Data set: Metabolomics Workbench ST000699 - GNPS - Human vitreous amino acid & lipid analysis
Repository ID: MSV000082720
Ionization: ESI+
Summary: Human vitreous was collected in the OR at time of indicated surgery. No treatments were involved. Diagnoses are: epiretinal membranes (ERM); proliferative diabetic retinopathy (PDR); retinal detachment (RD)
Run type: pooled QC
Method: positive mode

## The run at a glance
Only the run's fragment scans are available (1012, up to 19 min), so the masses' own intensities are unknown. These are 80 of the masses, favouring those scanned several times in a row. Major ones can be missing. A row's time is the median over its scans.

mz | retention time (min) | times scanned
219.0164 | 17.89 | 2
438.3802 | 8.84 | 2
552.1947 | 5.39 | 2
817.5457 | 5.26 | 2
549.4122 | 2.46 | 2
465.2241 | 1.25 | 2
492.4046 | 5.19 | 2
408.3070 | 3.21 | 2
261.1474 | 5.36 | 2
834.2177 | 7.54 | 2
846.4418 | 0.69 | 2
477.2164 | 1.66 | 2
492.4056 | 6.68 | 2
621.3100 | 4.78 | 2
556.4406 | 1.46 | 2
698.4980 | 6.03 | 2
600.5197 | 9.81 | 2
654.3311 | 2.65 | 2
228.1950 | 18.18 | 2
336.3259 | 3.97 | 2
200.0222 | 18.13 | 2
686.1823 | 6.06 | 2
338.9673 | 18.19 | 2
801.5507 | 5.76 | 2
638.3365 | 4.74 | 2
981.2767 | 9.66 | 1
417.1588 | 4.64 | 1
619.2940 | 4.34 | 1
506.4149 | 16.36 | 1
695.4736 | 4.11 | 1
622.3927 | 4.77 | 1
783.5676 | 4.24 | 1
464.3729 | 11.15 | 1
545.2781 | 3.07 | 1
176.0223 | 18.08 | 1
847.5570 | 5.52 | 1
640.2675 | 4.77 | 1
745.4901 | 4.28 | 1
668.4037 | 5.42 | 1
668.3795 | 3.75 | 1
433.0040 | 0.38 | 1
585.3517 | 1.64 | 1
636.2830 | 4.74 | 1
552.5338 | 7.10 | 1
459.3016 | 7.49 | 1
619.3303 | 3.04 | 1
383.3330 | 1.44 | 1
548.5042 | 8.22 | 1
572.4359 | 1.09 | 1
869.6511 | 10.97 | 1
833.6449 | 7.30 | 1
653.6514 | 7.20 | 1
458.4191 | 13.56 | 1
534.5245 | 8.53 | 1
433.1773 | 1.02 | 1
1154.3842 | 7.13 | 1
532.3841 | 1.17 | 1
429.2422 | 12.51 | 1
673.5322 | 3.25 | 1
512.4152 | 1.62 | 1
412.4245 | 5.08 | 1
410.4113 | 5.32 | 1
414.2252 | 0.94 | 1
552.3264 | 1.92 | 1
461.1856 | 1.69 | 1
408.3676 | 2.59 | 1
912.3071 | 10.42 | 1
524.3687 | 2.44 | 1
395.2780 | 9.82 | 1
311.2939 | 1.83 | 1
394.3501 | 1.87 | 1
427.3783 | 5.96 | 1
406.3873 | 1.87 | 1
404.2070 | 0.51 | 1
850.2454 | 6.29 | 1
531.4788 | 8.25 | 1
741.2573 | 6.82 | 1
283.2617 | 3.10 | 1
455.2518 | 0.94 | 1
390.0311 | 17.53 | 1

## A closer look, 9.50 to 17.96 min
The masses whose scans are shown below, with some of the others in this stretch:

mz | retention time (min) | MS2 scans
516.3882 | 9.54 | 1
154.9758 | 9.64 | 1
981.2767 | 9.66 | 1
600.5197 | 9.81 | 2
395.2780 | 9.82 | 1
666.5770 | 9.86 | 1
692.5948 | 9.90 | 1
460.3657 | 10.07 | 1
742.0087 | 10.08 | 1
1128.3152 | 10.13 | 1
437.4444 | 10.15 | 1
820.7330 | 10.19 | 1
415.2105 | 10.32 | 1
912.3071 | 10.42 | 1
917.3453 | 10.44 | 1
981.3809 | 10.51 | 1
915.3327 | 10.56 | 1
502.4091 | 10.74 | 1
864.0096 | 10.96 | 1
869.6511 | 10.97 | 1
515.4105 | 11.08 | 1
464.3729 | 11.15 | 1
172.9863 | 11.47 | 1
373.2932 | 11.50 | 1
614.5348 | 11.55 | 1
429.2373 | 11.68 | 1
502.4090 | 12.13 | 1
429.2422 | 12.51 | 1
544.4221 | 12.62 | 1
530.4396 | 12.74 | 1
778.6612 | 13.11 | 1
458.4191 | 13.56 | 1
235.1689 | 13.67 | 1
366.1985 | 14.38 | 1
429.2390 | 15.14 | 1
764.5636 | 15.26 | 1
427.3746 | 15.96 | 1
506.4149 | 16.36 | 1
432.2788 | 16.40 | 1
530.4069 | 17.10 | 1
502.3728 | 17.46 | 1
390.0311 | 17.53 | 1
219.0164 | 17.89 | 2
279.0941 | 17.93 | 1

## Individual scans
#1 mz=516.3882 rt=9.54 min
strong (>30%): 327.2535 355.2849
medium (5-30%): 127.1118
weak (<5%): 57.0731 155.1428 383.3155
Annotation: Candidate ion formulas, none certain: C28H54NO7+, score 0.67. Assuming C28H54NO7+: peaks explained: 355.2849 C21H39O4+, 327.2535 C19H35O4+, 127.1118 C8H15O+. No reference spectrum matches.

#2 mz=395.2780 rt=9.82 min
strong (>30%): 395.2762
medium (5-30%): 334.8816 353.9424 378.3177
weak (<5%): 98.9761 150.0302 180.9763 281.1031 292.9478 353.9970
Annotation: Ion formula probably C21H40NaO5+. This ion alone may not settle the call.

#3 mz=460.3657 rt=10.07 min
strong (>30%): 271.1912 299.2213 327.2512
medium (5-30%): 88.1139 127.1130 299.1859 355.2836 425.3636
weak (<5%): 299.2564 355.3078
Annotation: Candidate ion formulas, none certain: C25H50NO6+, score 0.10. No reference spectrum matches.

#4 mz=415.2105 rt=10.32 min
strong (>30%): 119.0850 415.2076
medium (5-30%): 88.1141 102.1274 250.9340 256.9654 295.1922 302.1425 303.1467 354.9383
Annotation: Ion formula probably C24H31O6+.

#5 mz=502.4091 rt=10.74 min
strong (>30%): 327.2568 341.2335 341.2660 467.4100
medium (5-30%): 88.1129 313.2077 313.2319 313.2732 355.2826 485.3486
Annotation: Fragments with one fitting formula: 88.1129 C5H14N+. No confident formula. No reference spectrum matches.

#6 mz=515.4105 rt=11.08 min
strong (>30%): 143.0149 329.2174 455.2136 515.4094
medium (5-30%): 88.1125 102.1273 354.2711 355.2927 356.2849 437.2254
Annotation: Fragments with one fitting formula: 102.1273 C6H16N+, 88.1125 C5H14N+. No confident formula. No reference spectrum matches.

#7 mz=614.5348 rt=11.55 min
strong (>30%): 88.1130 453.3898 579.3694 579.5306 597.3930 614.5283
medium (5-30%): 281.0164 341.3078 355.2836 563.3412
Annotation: Fragments with one fitting formula: 88.1130 C5H14N+. No confident formula. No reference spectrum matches.

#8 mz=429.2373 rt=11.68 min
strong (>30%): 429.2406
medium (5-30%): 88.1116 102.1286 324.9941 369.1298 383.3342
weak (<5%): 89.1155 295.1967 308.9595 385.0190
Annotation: Fragments with one fitting formula: 102.1286 C6H16N+, 88.1116 C5H14N+. No confident formula. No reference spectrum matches.

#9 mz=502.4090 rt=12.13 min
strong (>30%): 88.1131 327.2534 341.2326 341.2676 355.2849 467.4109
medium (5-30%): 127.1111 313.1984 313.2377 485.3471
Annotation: Candidate ion formulas, none certain: C28H56NO6+, score 0.51. Assuming C28H56NO6+: assigned ions: 355.2849 C21H39O4+, 341.2676 C20H37O4+, 327.2534 C19H35O4+, 313.2377 C18H33O4+, 127.1111 C8H15O+. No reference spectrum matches.

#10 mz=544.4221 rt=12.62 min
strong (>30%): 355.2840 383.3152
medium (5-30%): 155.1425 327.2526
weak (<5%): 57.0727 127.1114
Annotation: Ion formula probably C30H58NO7+.
Peak formulas, by exact mass: 155.1425 C10H19O+ | 327.2526 C19H35O4+ | 355.2840 C21H39O4+ | 383.3152 C23H43O4+

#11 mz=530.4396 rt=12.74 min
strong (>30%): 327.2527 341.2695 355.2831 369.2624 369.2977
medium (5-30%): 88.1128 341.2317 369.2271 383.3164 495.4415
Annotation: Ion formula probably C30H60NO6+.
Peak formulas, by exact mass: 327.2527 C19H35O4+ | 341.2695 C20H37O4+ | 355.2831 C21H39O4+ | 369.2977 C22H41O4+ | 383.3164 C23H43O4+

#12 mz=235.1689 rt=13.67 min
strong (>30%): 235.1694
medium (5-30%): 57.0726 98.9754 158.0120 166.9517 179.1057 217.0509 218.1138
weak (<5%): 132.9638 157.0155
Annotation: Ion formula probably C15H23O2+. The call may need more than this one scan.

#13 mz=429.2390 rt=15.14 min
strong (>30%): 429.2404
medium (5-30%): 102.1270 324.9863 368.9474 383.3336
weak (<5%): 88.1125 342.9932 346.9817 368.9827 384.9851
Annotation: Fragments with one fitting formula: 102.1270 C6H16N+, 88.1125 C5H14N+. No confident formula. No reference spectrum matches.

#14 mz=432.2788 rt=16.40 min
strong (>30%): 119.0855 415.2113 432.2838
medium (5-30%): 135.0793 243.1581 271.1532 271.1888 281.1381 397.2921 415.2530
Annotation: Precursor loses NH3 to 415.2530. Fragments with one fitting formula: 119.0855 C9H11+. No confident formula. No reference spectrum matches.

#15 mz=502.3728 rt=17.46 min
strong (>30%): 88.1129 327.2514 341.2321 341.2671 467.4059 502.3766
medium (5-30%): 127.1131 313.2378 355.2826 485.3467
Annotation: Precursor loses NH3 to 485.3467. Candidate ion formulas, none certain: C27H52NO7+, score 0.87. Assuming C27H52NO7+: assigned ions: 485.3467 C27H49O7+, 355.2826 C21H39O4+, 341.2671 C20H37O4+, 341.2321 C19H33O5+, 327.2514 C19H35O4+, 313.2378 C18H33O4+. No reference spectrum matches.

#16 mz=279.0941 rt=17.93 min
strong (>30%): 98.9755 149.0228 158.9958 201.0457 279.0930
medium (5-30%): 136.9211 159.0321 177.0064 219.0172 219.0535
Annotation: Composition C18H16OP+; not identified further. Much of the strong signal is not assigned to this ion.

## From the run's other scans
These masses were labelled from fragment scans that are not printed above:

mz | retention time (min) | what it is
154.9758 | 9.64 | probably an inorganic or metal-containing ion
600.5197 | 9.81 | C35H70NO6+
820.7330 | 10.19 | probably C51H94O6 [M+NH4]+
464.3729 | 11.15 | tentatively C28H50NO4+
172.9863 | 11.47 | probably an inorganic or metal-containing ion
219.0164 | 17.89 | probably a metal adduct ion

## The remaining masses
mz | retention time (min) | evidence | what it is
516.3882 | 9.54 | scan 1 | not assigned
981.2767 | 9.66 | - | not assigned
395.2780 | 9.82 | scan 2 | tentatively C21H40NaO5+
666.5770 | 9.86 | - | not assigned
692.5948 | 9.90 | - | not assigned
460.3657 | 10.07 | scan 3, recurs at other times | not assigned (perhaps background, or a peak's tail)
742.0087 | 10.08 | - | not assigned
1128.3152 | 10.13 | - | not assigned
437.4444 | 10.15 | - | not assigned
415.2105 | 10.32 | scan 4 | tentatively C24H31O6+
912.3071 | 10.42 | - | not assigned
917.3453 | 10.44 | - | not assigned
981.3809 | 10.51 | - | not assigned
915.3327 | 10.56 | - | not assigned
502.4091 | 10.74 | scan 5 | not assigned
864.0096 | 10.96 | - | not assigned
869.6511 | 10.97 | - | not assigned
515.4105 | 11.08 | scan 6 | not assigned
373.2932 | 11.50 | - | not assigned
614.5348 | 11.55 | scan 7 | not assigned
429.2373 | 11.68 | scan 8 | not assigned
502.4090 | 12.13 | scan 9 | not assigned
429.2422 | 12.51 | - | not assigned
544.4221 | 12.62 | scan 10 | tentatively C30H58NO7+
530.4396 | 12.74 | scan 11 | tentatively C30H60NO6+
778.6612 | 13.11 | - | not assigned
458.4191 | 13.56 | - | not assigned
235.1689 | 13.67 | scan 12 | tentatively C15H23O2+
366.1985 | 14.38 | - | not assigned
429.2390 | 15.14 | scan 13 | not assigned
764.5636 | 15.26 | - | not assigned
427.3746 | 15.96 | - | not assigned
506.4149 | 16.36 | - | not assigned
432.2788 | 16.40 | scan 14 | not assigned
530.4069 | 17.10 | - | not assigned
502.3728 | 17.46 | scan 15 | not assigned
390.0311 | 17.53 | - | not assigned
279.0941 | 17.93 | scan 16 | probably C18H16OP+ (the spectrum may be mixed)